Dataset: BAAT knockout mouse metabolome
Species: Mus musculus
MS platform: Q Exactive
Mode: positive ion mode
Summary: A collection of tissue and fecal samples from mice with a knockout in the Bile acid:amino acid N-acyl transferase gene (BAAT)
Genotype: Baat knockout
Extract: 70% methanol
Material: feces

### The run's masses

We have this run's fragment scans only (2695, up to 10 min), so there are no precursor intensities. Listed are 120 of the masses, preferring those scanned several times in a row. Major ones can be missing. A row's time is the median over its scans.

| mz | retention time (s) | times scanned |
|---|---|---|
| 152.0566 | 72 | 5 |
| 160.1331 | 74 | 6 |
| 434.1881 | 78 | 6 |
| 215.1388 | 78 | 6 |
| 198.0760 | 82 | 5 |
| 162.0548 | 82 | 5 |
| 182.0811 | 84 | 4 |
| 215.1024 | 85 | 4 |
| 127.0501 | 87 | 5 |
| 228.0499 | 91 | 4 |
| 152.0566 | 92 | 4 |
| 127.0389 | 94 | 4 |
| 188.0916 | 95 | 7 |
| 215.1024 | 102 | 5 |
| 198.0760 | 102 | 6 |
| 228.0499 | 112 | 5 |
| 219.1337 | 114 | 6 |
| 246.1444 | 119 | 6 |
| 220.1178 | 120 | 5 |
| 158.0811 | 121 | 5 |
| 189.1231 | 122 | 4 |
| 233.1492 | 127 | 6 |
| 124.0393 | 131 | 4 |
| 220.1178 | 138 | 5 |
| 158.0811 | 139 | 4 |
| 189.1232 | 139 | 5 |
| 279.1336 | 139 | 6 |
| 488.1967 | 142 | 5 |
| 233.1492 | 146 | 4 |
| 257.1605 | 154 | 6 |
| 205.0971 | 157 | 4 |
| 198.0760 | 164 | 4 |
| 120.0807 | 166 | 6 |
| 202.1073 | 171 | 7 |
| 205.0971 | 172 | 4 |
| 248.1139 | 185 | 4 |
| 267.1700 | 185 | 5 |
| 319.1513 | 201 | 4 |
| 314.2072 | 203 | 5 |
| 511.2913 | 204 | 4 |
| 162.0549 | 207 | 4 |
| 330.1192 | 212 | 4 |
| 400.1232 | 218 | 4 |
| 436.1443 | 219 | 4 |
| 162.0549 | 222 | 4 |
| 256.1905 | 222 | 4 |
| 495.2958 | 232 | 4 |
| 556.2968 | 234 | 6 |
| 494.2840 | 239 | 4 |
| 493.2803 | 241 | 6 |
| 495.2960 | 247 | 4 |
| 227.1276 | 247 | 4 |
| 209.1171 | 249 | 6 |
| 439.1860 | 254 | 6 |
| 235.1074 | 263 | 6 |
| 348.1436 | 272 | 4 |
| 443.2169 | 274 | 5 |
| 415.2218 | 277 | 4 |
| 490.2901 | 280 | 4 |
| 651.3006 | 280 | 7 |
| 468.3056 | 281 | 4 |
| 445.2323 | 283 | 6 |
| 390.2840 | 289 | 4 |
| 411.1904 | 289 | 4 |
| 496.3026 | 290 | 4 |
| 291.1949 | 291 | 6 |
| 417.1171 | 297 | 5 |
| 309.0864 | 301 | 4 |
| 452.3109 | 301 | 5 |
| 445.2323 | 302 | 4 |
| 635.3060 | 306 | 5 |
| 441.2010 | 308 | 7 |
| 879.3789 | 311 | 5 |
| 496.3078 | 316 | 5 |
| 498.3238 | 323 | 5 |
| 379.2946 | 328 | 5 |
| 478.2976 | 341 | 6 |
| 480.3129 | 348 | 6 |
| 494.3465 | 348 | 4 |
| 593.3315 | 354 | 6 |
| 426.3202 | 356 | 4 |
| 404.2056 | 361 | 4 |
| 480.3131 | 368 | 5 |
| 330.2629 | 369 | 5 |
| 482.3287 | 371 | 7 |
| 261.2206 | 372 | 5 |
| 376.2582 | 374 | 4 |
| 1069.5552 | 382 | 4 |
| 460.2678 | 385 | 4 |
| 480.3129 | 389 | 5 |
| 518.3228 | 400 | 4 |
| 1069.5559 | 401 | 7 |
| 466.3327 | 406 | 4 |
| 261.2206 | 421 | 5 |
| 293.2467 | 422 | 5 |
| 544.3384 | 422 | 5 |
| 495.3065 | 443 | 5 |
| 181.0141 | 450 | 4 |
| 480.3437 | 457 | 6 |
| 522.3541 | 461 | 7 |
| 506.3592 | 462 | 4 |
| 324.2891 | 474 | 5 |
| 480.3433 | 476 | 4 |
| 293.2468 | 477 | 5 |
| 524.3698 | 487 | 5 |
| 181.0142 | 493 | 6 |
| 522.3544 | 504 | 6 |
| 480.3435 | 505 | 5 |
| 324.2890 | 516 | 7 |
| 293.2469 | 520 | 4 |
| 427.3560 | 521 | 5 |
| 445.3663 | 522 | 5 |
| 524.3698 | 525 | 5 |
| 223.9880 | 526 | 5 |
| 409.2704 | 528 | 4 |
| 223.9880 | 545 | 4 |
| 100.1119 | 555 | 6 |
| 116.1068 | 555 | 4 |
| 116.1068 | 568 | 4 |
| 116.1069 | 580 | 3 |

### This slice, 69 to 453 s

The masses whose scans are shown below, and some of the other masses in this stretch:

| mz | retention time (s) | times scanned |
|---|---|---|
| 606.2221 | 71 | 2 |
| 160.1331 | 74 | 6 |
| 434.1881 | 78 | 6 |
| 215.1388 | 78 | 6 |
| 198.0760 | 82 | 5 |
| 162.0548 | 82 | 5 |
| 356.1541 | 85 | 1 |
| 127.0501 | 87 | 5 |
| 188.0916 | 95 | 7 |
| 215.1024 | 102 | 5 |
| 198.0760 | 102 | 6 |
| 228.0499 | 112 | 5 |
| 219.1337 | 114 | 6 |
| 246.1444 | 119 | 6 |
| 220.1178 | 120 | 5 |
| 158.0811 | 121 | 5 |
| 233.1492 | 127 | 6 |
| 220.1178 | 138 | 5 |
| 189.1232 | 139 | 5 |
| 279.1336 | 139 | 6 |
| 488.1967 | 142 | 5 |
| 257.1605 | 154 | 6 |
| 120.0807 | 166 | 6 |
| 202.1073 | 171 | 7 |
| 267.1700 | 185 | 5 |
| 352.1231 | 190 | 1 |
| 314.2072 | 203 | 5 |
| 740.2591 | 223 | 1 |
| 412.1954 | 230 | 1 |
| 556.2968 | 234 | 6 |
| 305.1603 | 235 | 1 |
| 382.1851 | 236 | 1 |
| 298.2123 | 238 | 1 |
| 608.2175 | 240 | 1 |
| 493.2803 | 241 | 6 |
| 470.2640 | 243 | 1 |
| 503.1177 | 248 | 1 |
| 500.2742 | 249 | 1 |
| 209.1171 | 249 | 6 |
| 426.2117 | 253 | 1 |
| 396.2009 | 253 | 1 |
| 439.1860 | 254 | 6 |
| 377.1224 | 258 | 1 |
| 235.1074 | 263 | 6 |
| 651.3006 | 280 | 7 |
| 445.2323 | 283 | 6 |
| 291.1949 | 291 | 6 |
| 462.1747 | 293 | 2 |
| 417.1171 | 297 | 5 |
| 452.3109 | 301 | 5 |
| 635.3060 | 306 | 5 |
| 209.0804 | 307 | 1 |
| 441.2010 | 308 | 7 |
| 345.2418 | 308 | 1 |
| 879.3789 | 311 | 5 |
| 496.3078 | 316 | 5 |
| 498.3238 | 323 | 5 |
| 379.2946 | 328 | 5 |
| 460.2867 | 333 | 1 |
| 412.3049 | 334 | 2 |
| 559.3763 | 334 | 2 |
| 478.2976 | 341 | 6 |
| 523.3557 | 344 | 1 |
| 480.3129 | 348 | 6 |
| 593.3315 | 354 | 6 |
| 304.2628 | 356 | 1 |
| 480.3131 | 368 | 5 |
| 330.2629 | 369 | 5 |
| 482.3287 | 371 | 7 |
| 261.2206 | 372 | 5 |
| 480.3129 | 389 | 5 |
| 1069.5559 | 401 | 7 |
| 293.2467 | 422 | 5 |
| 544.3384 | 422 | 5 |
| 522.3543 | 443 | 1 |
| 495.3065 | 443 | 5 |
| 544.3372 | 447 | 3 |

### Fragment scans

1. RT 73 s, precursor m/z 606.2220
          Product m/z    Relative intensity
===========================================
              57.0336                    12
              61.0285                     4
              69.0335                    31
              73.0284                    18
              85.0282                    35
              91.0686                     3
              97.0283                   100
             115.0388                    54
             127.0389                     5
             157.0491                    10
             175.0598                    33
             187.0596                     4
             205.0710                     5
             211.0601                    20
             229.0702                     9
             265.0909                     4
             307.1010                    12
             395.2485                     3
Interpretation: C22H40NO18+; most likely C22H36O18 as [M+NH4]+. No structure assigned. (p = 0.99).
Peak assignments:
307.1010 C12H19O9+
265.0909 C10H17O8+
229.0702 C10H13O6+
211.0601 C10H11O5+
205.0710 C8H13O6+
187.0596 C8H11O5+
175.0598 C7H11O5+
157.0491 C7H9O4+
127.0389 C6H7O3+
115.0388 C5H7O3+
97.0283 C5H5O2+
85.0282 C4H5O2+
73.0284 C3H5O2+
69.0335 C4H5O+
61.0285 C2H5O2+
57.0336 C3H5O+

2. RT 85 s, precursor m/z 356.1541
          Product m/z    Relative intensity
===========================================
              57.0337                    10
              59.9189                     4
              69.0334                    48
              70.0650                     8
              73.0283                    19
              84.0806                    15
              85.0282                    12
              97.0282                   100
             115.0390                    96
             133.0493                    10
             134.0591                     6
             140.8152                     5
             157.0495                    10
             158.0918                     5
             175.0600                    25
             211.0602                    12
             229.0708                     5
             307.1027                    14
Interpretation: C13H26NO10+; most likely C13H22O10 as [M+NH4]+. No structure assigned. (p = 0.99).
Structure candidates for C13H22O10 [M+NH4]+, most likely first:
COC1OCC(O)C(O)C1OC1OCC(O)C(OC(C)=O)C1O (in silico) (0.04)
COC1OCC(O)C(O)C1OC1OCC(OC(C)=O)C(O)C1O (in silico) (0.04)
COC1OCC(OC2OCC(O)C(OC(C)=O)C2O)C(O)C1O (in silico) (0.03)
none of these (0.89)
Peak assignments:
307.1027 C12H19O9+
229.0708 C10H13O6+
211.0602 C10H11O5+
175.0600 C7H11O5+ loss of C6H15NO5
157.0495 C7H9O4+
133.0493 C5H9O4+
115.0390 C5H7O3+
97.0282 C5H5O2+
85.0282 C4H5O2+
73.0283 C3H5O2+
69.0334 C4H5O+
57.0337 C3H5O+

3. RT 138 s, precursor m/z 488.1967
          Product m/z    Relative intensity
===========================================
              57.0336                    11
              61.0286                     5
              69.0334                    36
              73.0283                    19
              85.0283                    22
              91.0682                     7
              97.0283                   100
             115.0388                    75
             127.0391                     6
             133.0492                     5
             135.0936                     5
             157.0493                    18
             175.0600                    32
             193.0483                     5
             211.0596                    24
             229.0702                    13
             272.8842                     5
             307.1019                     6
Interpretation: C18H34NO14+; most likely C18H30O14 as [M+NH4]+. No structure assigned. (p = 0.99). Class: Organooxygen compounds.
Peak assignments:
307.1019 C12H19O9+ loss of C6H15NO5
229.0702 C10H13O6+
211.0596 C10H11O5+
193.0483 C10H9O4+
175.0600 C7H11O5+
157.0493 C7H9O4+
133.0492 C5H9O4+
127.0391 C6H7O3+
115.0388 C5H7O3+
97.0283 C5H5O2+
85.0283 C4H5O2+
73.0283 C3H5O2+
69.0334 C4H5O+
61.0286 C2H5O2+
57.0336 C3H5O+

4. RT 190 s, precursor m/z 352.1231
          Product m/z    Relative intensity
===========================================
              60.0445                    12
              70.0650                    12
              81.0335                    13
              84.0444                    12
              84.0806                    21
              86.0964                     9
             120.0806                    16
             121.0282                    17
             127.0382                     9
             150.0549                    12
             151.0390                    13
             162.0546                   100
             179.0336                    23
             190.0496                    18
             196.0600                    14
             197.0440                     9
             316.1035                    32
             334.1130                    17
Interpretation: C13H22NO10+; most likely C13H21NO10 as [M+H]+. No structure assigned. (p = 0.96). Class: Organooxygen compounds.
Structure candidates for C13H21NO10 [M+H]+, most likely first:
N-Acetyl-9-O-acetylneuraminic acid, CC(=O)NC1C(O)CC(O)(C(=O)O)OC1C(O)C(O)COC(C)=O (0.15)
7-O-Acetyl-N-acetylneuraminic acid, CC(=O)NC1C(O)CC(O)(C(=O)O)OC1C(OC(C)=O)C(O)CO (0.10)
CC(=O)NC1C(OC(C)=O)CC(O)(C(=O)O)OC1C(O)C(O)CO (0.03)
CC(=O)NC1C(O)CC(O)(C(=O)OC(C)=O)OC1C(O)C(O)CO (0.03)
none of these (0.69)
Peak assignments:
334.1130 C13H20NO9+ loss of H2O
190.0496 C10H8NO3+
179.0336 C9H7O4+
162.0546 C9H8NO2+
151.0390 C8H7O3+
150.0549 C8H8NO2+
127.0382 C6H7O3+
121.0282 C7H5O2+
120.0806 C8H10N+
86.0964 C5H12N+
84.0806 C5H10N+
84.0444 C4H6NO+
81.0335 C5H5O+
70.0650 C4H8N+
60.0445 C2H6NO+

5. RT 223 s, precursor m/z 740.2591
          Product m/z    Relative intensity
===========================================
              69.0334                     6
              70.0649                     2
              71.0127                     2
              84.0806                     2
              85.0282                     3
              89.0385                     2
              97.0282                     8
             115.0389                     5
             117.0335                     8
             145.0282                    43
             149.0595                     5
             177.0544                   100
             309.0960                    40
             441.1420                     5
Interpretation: C30H46NO20+; most likely C30H42O20 as [M+NH4]+. No structure assigned. (p = 0.99). Class: Cinnamic acids and derivatives.
Structure candidates for C30H42O20 [M+NH4]+, most likely first:
COc1cc(C=CC(=O)OCC2OC(OC3C(O)COC(OC4COC(OC5COC(O)C(O)C5O)C(O)C4O)C3O)C(O)C2O)ccc1O (0.09)
COc1cc(C=CC(=O)OCC2OC(OC3C(O)COC(OC4COC(O)C(O)C4O)C3O)C(OC3OCC(O)C(O)C3O)C2O)ccc1O (0.07)
COc1cc(C=CC(=O)OCC2OC(OC3C(OC4OCC(O)C(O)C4O)COC(OC(CO)C(O)C(O)C=O)C3O)C(O)C2O)ccc1O (0.04)
none of these (0.80)
Peak assignments:
309.0960 C15H17O7+
177.0544 C10H9O3+
149.0595 C9H9O2+
145.0282 C9H5O2+
117.0335 C8H5O+
115.0389 C5H7O3+
97.0282 C5H5O2+
69.0334 C4H5O+

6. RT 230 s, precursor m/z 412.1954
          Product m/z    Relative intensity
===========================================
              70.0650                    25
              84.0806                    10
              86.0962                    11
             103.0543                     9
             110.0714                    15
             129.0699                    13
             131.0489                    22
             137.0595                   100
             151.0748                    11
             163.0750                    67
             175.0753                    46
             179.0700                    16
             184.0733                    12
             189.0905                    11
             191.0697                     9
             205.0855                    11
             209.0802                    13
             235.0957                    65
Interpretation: Ion formula C20H30NO8+; adduct and structure open. (p = 0.96).
Peak assignments:
235.0957 C13H15O4+ loss of C7H15NO4
209.0802 C11H13O4+
205.0855 C12H13O3+
191.0697 C11H11O3+
189.0905 C12H13O2+
179.0700 C10H11O3+
175.0753 C11H11O2+
163.0750 C10H11O2+
151.0748 C9H11O2+
137.0595 C8H9O2+
131.0489 C9H7O+
129.0699 C10H9+
103.0543 C8H7+

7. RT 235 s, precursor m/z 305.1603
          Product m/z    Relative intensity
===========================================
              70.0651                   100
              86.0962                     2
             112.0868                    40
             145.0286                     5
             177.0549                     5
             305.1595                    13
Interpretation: Tentative composition C15H21N4O3+. (p = 0.54).
Structure candidates for C15H20N4O3 [M+H]+, most likely first:
COc1cc(C=CC(=O)NC2CCCN2C(=N)N)ccc1O (in silico) (0.13)
none of these (0.87)
Peak assignments:
305.1595 C15H21N4O3+ precursor
177.0549 C10H9O3+ loss of C5H12N4
145.0286 C9H5O2+ loss of C6H16N4O
112.0868 C5H10N3+ loss of C10H11NO3
70.0651 C4H8N+

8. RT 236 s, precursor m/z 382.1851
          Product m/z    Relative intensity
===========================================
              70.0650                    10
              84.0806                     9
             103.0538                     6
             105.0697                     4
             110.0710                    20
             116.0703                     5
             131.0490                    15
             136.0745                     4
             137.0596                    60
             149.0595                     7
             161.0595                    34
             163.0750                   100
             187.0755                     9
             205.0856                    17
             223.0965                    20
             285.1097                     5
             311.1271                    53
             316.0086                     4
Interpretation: Tentative composition C19H28NO7+. (p = 0.76).
Peak assignments:
311.1271 C19H19O4+
223.0965 C12H15O4+ loss of C7H13NO3
205.0856 C12H13O3+ loss of C7H15NO4
187.0755 C12H11O2+ loss of C7H17NO5
163.0750 C10H11O2+
161.0595 C10H9O2+
149.0595 C9H9O2+
137.0596 C8H9O2+
131.0490 C9H7O+
105.0697 C8H9+
103.0538 C8H7+

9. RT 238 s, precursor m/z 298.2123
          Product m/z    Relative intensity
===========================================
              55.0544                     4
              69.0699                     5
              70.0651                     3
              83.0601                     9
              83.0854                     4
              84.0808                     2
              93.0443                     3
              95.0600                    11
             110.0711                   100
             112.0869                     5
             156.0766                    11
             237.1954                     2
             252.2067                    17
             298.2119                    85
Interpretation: C15H28N3O3+; most likely C15H27N3O3 as [M+H]+. No structure assigned. (p = 0.71). Class: Carboxylic acids and derivatives.
Peak assignments:
298.2119 C15H28N3O3+ precursor
252.2067 C14H26N3O+ loss of CH2O2
156.0766 C6H10N3O2+ loss of C9H18O
112.0869 C5H10N3+ loss of C10H18O3
110.0711 C5H8N3+ loss of C10H20O3
95.0600 C5H7N2+
83.0601 C4H7N2+
69.0699 C5H9+
55.0544 C4H7+

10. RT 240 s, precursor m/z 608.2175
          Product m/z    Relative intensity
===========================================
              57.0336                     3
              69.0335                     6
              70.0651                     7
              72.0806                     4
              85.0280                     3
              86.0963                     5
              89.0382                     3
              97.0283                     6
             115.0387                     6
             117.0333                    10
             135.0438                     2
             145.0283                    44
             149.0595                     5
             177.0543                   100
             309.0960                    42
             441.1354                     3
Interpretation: Ion formula C25H38NO16+; adduct and structure open. (p = 1.00). Class: Cinnamic acids and derivatives.
Peak assignments:
309.0960 C15H17O7+
177.0543 C10H9O3+
149.0595 C9H9O2+
145.0283 C9H5O2+
117.0333 C8H5O+
115.0387 C5H7O3+
97.0283 C5H5O2+
69.0335 C4H5O+

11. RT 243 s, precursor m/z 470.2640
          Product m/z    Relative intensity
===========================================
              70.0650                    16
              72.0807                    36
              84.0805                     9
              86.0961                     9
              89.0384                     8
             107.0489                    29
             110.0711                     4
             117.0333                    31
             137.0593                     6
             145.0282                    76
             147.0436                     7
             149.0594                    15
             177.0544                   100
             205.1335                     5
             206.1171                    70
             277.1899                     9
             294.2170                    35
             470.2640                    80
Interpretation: C26H36N3O5+; most likely C26H35N3O5 as [M+H]+. No structure assigned. (p = 0.94). Class: Cinnamic acids and derivatives.
Structure candidates for C26H35N3O5 [M+H]+, most likely first:
COc1cc(C=CC(=O)N(CCCCN)CCCNC(=O)CCc2ccc(O)cc2)ccc1O (in silico) (0.09)
COc1cc(C=CC(=O)NCCCCNCCCNC(=O)CCc2ccc(O)cc2)ccc1O (in silico) (0.07)
none of these (0.84)
Peak assignments:
470.2640 C26H36N3O5+ precursor
294.2170 C16H28N3O2+ loss of C10H8O3
277.1899 C16H25N2O2+ loss of C10H11NO3
206.1171 C12H16NO2+
205.1335 C12H17N2O+
177.0544 C10H9O3+
149.0594 C9H9O2+
147.0436 C9H7O2+
145.0282 C9H5O2+
137.0593 C8H9O2+
117.0333 C8H5O+
110.0711 C5H8N3+
107.0489 C7H7O+
89.0384 C7H5+
86.0961 C5H12N+
84.0805 C5H10N+
72.0807 C4H10N+
70.0650 C4H8N+

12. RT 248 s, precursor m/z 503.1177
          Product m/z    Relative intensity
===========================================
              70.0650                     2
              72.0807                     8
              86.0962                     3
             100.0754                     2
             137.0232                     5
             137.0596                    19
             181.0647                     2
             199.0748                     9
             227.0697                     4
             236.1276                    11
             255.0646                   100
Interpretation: [M+H]+ of C24H22O12: Malonyldaidzin, O=C(O)CC(=O)OCC1OC(Oc2ccc3c(=O)c(-c4ccc(O)cc4)coc3c2)C(O)C(O)C1O, or an isomer much like it. (p = 0.95). Class: Isoflavonoids.
Peak assignments:
255.0646 C15H11O4+
227.0697 C14H11O3+
199.0748 C13H11O2+
137.0596 C8H9O2+
137.0232 C7H5O3+

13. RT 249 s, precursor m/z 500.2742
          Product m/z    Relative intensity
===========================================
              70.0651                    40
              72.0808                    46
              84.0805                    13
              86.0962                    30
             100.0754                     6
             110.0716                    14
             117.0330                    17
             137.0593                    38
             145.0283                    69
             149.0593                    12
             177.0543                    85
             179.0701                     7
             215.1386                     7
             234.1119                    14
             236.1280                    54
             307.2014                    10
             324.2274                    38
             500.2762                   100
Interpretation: C27H38N3O6+; most likely C27H37N3O6 as [M+H]+. No structure assigned. (p = 0.99).
Structure candidates for C27H37N3O6 [M+H]+, most likely first:
COc1cc(C=CC(=O)NCCCCNCCCNC(=O)CCc2ccc(O)c(OC)c2)ccc1O (in silico) (0.07)
COc1cc(C=CC(=O)N(CCCCN)CCCNC(=O)CCc2ccc(O)c(OC)c2)ccc1O (in silico) (0.04)
none of these (0.89)
Peak assignments:
500.2762 C27H38N3O6+ precursor
324.2274 C17H30N3O3+ loss of C10H8O3
307.2014 C17H27N2O3+ loss of C10H11NO3
236.1280 C13H18NO3+
234.1119 C13H16NO3+
215.1386 C10H19N2O3+
179.0701 C10H11O3+
177.0543 C10H9O3+
149.0593 C9H9O2+
145.0283 C9H5O2+
137.0593 C8H9O2+
117.0330 C8H5O+
110.0716 C5H8N3+
100.0754 C5H10NO+
86.0962 C5H12N+
84.0805 C5H10N+
72.0808 C4H10N+
70.0651 C4H8N+

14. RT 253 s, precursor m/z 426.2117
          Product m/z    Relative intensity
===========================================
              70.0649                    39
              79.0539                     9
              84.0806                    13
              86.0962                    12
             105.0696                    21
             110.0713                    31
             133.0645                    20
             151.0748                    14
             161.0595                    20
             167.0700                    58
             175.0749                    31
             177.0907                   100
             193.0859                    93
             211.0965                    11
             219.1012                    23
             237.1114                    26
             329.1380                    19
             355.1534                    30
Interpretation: Ion formula C21H32NO8+; adduct and structure open. (p = 0.98).
Peak assignments:
355.1534 C21H23O5+
329.1380 C19H21O5+
237.1114 C13H17O4+ loss of C8H15NO4
219.1012 C13H15O3+
211.0965 C11H15O4+
193.0859 C11H13O3+
177.0907 C11H13O2+
175.0749 C11H11O2+
167.0700 C9H11O3+
161.0595 C10H9O2+
151.0748 C9H11O2+
133.0645 C9H9O+
105.0696 C8H9+
79.0539 C6H7+

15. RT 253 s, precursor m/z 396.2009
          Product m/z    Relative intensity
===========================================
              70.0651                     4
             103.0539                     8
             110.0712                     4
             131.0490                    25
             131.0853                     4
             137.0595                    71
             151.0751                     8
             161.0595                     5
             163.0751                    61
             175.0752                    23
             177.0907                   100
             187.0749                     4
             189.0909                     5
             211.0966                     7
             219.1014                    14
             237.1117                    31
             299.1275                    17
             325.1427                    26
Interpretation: C20H30NO7+; most likely C20H26O7 as [M+NH4]+. No structure assigned. (p = 1.00).
Structure candidates for C20H26O7 [M+NH4]+, most likely first:
4,7,9,9'-Tetrahydroxy-3,3'-dimethoxy-8-O-4'-neolignan, COc1cc(C(O)C(CO)Oc2ccc(CCCO)cc2OC)ccc1O (0.11)
7-hydroxysecoisolariciresinol, COc1cc(CC(CO)C(CO)C(O)c2ccc(O)c(OC)c2)ccc1O (0.06)
none of these (0.83)
Peak assignments:
325.1427 C20H21O4+
299.1275 C18H19O4+
237.1117 C13H17O4+ loss of C7H13NO3
219.1014 C13H15O3+ loss of C7H15NO4
211.0966 C11H15O4+ loss of C9H15NO3
189.0909 C12H13O2+
187.0749 C12H11O2+
177.0907 C11H13O2+
175.0752 C11H11O2+
163.0751 C10H11O2+
161.0595 C10H9O2+
151.0751 C9H11O2+
137.0595 C8H9O2+
131.0853 C10H11+
131.0490 C9H7O+
103.0539 C8H7+

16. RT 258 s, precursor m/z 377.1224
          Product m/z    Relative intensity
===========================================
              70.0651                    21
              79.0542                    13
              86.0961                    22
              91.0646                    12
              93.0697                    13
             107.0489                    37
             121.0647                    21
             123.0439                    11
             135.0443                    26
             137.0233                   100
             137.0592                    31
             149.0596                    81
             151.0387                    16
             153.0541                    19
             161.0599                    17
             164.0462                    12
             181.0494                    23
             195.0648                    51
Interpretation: Ion C19H21O8+; neutral C19H20O8, RDBE 10; structure open.
Peak assignments:
195.0648 C10H11O4+ loss of C9H10O4
181.0494 C9H9O4+ loss of C10H12O4
164.0462 C9H8O3+•
161.0599 C10H9O2+
153.0541 C8H9O3+
151.0387 C8H7O3+
149.0596 C9H9O2+
137.0592 C8H9O2+
137.0233 C7H5O3+
135.0443 C8H7O2+
123.0439 C7H7O2+
121.0647 C8H9O+
107.0489 C7H7O+
93.0697 C7H9+
79.0542 C6H7+

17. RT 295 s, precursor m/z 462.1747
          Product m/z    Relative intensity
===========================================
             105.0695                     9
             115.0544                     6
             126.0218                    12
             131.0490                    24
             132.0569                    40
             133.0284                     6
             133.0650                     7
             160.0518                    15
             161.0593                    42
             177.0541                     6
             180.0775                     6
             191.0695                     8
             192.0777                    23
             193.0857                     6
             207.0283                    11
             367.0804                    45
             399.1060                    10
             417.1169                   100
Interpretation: Ion formula C23H28NO9+; adduct and structure open. (p = 0.97).
Peak assignments:
417.1169 C21H21O9+ loss of C2H7N
399.1060 C21H19O8+
367.0804 C20H15O7+
207.0283 C10H7O5+
193.0857 C11H13O3+
192.0777 C11H12O3+•
191.0695 C11H11O3+
177.0541 C10H9O3+
161.0593 C10H9O2+
160.0518 C10H8O2+•
133.0650 C9H9O+
133.0284 C8H5O2+
132.0569 C9H8O+•
131.0490 C9H7O+
115.0544 C9H7+
105.0695 C8H9+

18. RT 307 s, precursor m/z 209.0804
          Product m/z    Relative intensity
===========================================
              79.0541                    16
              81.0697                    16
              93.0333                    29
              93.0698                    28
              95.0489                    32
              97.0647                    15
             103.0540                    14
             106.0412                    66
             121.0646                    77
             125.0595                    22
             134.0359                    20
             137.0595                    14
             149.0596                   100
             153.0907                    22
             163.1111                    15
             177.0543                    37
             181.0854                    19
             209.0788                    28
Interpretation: Ion formula C11H13O4+; adduct and structure open. (p = 1.00).
Peak assignments:
209.0788 C11H13O4+ precursor
181.0854 C10H13O3+ loss of CO
177.0543 C10H9O3+ loss of CH4O
153.0907 C9H13O2+ loss of C2O2
149.0596 C9H9O2+ loss of C2H4O2
137.0595 C8H9O2+ loss of C3H4O2
134.0359 C8H6O2+•
125.0595 C7H9O2+ loss of C4H4O2
121.0646 C8H9O+ loss of C3H4O3
106.0412 C7H6O+•
103.0540 C8H7+ loss of C3H6O4
97.0647 C6H9O+ loss of C5H4O3
95.0489 C6H7O+ loss of C5H6O3
93.0698 C7H9+ loss of C4H4O4
93.0333 C6H5O+ loss of C5H8O3
81.0697 C6H9+ loss of C5H4O4
79.0541 C6H7+ loss of C5H6O4

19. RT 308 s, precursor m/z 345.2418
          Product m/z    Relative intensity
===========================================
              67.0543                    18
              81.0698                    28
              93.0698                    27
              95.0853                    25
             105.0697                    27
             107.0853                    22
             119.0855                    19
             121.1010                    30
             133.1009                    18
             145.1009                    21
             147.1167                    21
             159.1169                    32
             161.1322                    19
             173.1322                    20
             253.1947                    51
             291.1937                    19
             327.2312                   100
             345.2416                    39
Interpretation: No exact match. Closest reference: Gitoxigenin, CC12CCC(O)CC1CCC1C2CCC2(C)C(C3=CC(=O)OC3)C(O)CC12O ([M+H-H2O]+ 373.2373), shifted by -27.9949 (-CO). That gives C22H33O3+. The formula is firmer than the structure.
Peak assignments:
345.2416 C22H33O3+ precursor
327.2312 C22H31O2+ loss of H2O
173.1322 C13H17+ loss of C9H16O3
161.1322 C12H17+ loss of C10H16O3
159.1169 C12H15+ loss of C10H18O3
147.1167 C11H15+ loss of C11H18O3
145.1009 C11H13+
133.1009 C10H13+
121.1010 C9H13+
119.0855 C9H11+
107.0853 C8H11+
105.0697 C8H9+
95.0853 C7H11+
93.0698 C7H9+
81.0698 C6H9+
67.0543 C5H7+

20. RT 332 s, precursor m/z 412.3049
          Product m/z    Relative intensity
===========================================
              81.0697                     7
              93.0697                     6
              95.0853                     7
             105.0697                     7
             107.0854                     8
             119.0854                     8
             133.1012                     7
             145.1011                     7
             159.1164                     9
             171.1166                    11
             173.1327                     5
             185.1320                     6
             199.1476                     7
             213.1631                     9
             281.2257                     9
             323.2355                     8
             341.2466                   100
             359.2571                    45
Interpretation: Tentatively Norcholic acid, CC(CC(=O)O)C1CCC2C3C(O)CC4CC(O)CCC4(C)C3CC(O)C12C (C23H38O5, [M+NH4]+). (p = 0.53). Class: Steroids and steroid derivatives.
Structure candidates for C23H38O5 [M+NH4]+, most likely first:
Norcholic acid, CC(CC(=O)O)C1CCC2C3C(O)CC4CC(O)CCC4(C)C3CC(O)C12C (0.53)
CC(CCC(=O)O)C1CCC2C1C(O)CC1C2C(O)CC2CC(O)CCC21C (0.08)
CC(CCC(=O)O)C1CCC2C3C(O)CC4CC(O)CCC4C3CC(O)C12C (0.05)
Noravicholic acid, CC(CC(=O)O)C1C(O)CC2C3C(O)CC4CC(O)CCC4(C)C3CCC21C (0.04)
CC(CCC(=O)O)C1C(O)CC2C1CCC1C2C(O)CC2CC(O)CCC21C (0.04)
none of these (0.26)
Peak assignments:
359.2571 C23H35O3+ loss of 2 H2O + NH3
341.2466 C23H33O2+
323.2355 C23H31O+
281.2257 C21H29+
213.1631 C16H21+
199.1476 C15H19+
185.1320 C14H17+
173.1327 C13H17+
171.1166 C13H15+
159.1164 C12H15+
145.1011 C11H13+
133.1012 C10H13+
119.0854 C9H11+
107.0854 C8H11+
105.0697 C8H9+
95.0853 C7H11+
93.0697 C7H9+
81.0697 C6H9+

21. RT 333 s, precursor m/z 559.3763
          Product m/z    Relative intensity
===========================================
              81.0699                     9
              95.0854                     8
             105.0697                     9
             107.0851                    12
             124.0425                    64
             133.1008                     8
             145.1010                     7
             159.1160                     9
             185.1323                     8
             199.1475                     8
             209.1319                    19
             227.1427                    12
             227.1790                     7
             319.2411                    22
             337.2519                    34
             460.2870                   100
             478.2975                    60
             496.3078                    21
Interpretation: C29H55N2O6S+; most likely C29H51NO6S as [M+NH4]+. No structure assigned. (p = 0.90). Class: Steroids and steroid derivatives.
Peak assignments:
496.3078 C27H46NO5S+
478.2975 C27H44NO4S+
460.2870 C27H42NO3S+
337.2519 C16H37N2O3S+
319.2411 C16H35N2O2S+
227.1790 C17H23+
227.1427 C16H19O+
199.1475 C15H19+
185.1323 C14H17+
159.1160 C12H15+
145.1010 C11H13+
133.1008 C10H13+
124.0425 C3H10NO2S+
107.0851 C8H11+
105.0697 C8H9+
95.0854 C7H11+
81.0699 C6H9+

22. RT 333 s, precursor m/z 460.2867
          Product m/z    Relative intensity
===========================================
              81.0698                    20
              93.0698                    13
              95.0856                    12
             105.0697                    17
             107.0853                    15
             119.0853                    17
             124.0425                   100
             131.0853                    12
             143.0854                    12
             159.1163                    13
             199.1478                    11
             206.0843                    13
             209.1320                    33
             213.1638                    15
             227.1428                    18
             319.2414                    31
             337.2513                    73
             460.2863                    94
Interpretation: Tentative composition C27H42NO3S+. (p = 0.65).
Structure candidates for C27H45NO5S [M+H-2H2O]+, most likely first:
CC(CCC(=O)NCCS(C)(=O)=O)C1CCC2C3C=CC4CC(O)CCC4(C)C3CC(O)C12C (in silico) (0.13)
none of these (0.87)
Peak assignments:
460.2863 C27H42NO3S+ precursor
337.2513 C24H33O+ loss of C3H9NO2S
319.2414 C24H31+
227.1428 C16H19O+
213.1638 C16H21+
209.1320 C16H17+
206.0843 C8H16NO3S+
199.1478 C15H19+
159.1163 C12H15+
143.0854 C11H11+
131.0853 C10H11+
124.0425 C3H10NO2S+
119.0853 C9H11+
107.0853 C8H11+
105.0697 C8H9+
95.0856 C7H11+
93.0698 C7H9+
81.0698 C6H9+

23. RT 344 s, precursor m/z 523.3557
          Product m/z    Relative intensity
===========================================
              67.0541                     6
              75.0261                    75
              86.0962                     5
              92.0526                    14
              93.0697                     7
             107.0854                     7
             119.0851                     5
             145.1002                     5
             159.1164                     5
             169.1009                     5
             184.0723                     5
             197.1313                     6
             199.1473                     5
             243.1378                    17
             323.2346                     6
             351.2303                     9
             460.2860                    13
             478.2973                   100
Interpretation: Ion formula C29H51N2O4S+; adduct and structure open. This ion alone may not settle the call. (p = 0.94).
Peak assignments:
478.2973 C27H44NO4S+ loss of C2H7N
460.2860 C27H42NO3S+
351.2303 C16H35N2O4S+ loss of C13H16
323.2346 C15H35N2O3S+
243.1378 C16H19O2+
199.1473 C15H19+
197.1313 C15H17+
169.1009 C13H13+
159.1164 C12H15+
145.1002 C11H13+
119.0851 C9H11+
107.0854 C8H11+
93.0697 C7H9+
92.0526 C3H10NS+
86.0962 C5H12N+
75.0261 C3H7S+
67.0541 C5H7+

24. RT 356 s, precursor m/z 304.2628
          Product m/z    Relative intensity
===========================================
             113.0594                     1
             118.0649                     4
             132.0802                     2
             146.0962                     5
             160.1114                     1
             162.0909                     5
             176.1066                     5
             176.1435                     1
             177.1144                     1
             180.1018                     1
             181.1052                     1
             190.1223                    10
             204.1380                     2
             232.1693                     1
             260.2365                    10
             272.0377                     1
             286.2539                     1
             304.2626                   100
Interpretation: Ion formula C20H34NO+; adduct and structure open. (p = 0.97).
Peak assignments:
304.2626 C20H34NO+ precursor
260.2365 C18H30N+ loss of C2H4O
232.1693 C15H22NO+ loss of C5H12
204.1380 C13H18NO+ loss of C7H16
190.1223 C12H16NO+ loss of C8H18
176.1435 C12H18N+ loss of C8H16O
176.1066 C11H14NO+ loss of C9H20
162.0909 C10H12NO+ loss of C10H22
160.1114 C11H14N+ loss of C9H20O
146.0962 C10H12N+ loss of C10H22O
132.0802 C9H10N+ loss of C11H24O
118.0649 C8H8N+ loss of C12H26O

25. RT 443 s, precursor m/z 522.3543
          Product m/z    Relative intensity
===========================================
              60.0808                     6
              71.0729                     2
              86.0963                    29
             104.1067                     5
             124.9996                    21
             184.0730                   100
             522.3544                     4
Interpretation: Level 3: LPC 18:1 | C26H52NO7P | [M+H]+.
Peak assignments:
522.3544 C26H53NO7P+ precursor
184.0730 C5H15NO4P+
124.9996 C2H6O4P+
104.1067 C5H14NO+
86.0963 C5H12N+
60.0808 C3H10N+

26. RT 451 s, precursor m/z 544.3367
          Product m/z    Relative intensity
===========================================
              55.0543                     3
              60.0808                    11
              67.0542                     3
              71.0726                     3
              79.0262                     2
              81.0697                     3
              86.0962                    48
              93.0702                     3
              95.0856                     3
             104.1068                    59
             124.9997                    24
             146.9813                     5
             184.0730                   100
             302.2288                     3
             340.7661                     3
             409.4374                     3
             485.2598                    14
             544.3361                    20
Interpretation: Appears at about the same time as scan 25, and the two masses fit one molecule, C26H52NO7P, as [M+H]+ there and [M+Na]+ here. That would make the ion C26H52NNaO7P+.
Peak assignments:
544.3361 C26H52NNaO7P+ precursor
146.9813 C2H5NaO4P+
104.1068 C5H14NO+
86.0962 C5H12N+
60.0808 C3H10N+

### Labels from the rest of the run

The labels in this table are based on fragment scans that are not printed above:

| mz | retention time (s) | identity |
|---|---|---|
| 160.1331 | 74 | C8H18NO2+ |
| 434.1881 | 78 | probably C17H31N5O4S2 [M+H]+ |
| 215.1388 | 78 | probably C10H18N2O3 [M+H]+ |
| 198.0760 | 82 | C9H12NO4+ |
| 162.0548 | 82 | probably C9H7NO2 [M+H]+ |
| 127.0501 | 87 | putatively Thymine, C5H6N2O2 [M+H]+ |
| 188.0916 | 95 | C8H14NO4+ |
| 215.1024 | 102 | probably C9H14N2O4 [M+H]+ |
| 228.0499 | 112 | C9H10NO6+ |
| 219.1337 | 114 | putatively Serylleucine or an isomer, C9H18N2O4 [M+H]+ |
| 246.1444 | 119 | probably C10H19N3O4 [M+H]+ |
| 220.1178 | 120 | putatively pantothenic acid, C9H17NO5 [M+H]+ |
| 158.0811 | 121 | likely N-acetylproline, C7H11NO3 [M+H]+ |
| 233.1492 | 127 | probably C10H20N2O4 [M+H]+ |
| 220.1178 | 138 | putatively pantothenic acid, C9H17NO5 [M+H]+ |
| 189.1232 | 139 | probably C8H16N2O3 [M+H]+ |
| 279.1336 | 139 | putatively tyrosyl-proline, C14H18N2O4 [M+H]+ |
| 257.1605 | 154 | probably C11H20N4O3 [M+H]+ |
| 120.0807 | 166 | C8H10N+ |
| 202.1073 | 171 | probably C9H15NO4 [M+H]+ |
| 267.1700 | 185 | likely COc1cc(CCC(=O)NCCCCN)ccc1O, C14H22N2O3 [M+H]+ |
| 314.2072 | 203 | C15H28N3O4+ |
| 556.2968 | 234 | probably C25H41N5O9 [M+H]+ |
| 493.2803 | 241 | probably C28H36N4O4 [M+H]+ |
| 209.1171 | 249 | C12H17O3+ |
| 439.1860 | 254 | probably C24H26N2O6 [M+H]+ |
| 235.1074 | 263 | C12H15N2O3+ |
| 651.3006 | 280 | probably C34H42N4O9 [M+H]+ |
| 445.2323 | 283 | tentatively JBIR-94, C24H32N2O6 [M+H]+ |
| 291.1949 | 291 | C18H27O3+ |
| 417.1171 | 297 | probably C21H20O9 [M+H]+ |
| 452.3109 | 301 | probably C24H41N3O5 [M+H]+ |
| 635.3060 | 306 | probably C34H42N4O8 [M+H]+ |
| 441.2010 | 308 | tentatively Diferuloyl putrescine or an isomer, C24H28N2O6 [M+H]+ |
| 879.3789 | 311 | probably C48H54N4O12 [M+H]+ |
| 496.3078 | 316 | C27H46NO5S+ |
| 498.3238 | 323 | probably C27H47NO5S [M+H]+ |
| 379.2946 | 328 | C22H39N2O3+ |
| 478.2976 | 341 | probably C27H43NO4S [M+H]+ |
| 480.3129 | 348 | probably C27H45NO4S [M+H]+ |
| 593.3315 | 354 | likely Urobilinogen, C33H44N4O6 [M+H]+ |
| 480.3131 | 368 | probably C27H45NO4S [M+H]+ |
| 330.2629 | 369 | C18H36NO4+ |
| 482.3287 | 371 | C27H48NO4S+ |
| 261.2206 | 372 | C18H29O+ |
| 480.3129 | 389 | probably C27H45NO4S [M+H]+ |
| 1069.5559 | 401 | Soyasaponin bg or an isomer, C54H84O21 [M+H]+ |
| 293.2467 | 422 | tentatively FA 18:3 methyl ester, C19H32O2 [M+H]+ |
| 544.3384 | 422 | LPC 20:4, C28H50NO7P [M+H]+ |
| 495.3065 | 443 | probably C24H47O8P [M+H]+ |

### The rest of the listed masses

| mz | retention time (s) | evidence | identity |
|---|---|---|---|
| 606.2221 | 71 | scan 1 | probably C22H36O18 [M+NH4]+ |
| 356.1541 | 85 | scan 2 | probably C13H22O10 [M+NH4]+ |
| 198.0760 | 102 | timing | probably [M+H-NH3]+ of the molecule that gives 215.1024 (C9H14N2O4) |
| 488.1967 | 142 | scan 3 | probably C18H30O14 [M+NH4]+ |
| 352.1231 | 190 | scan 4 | probably C13H21NO10 [M+H]+ |
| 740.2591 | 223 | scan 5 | probably C30H42O20 [M+NH4]+ |
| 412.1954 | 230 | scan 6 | C20H30NO8+ |
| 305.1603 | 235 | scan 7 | tentatively C15H21N4O3+ |
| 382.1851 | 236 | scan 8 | tentatively C19H28NO7+ |
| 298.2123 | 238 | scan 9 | probably C15H27N3O3 [M+H]+ |
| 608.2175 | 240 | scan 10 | C25H38NO16+ |
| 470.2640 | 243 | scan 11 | probably C26H35N3O5 [M+H]+ |
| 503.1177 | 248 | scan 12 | Malonyldaidzin or an isomer, C24H22O12 [M+H]+ |
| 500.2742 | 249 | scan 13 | probably C27H37N3O6 [M+H]+ |
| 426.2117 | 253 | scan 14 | C21H32NO8+ |
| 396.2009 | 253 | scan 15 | probably C20H26O7 [M+NH4]+ |
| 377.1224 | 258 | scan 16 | C19H21O8+ |
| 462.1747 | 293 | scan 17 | C23H28NO9+ |
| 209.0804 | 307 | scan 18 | C11H13O4+ |
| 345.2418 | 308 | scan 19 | C22H33O3+ |
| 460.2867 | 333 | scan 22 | tentatively C27H42NO3S+ |
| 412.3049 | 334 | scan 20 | tentatively Norcholic acid, C23H38O5 [M+NH4]+ |
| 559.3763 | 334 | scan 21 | probably C29H51NO6S [M+NH4]+ |
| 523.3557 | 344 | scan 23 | probably C29H51N2O4S+ |
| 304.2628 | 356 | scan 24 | C20H34NO+ |
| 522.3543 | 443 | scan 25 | LPC 18:1, C26H52NO7P [M+H]+ |
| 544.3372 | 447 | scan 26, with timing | probably [M+Na]+ of the molecule that gives 522.3543 (LPC 18:1) |

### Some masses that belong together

- At 102 s, 2 masses probably come from one molecule, C9H14N2O4: 215.1024 [M+H]+ and 198.0760 [M+H-NH3]+.
- At 443 s, 2 masses probably come from one molecule, LPC 18:1 (C26H52NO7P): 522.3543 [M+H]+ and 544.3372 [M+Na]+.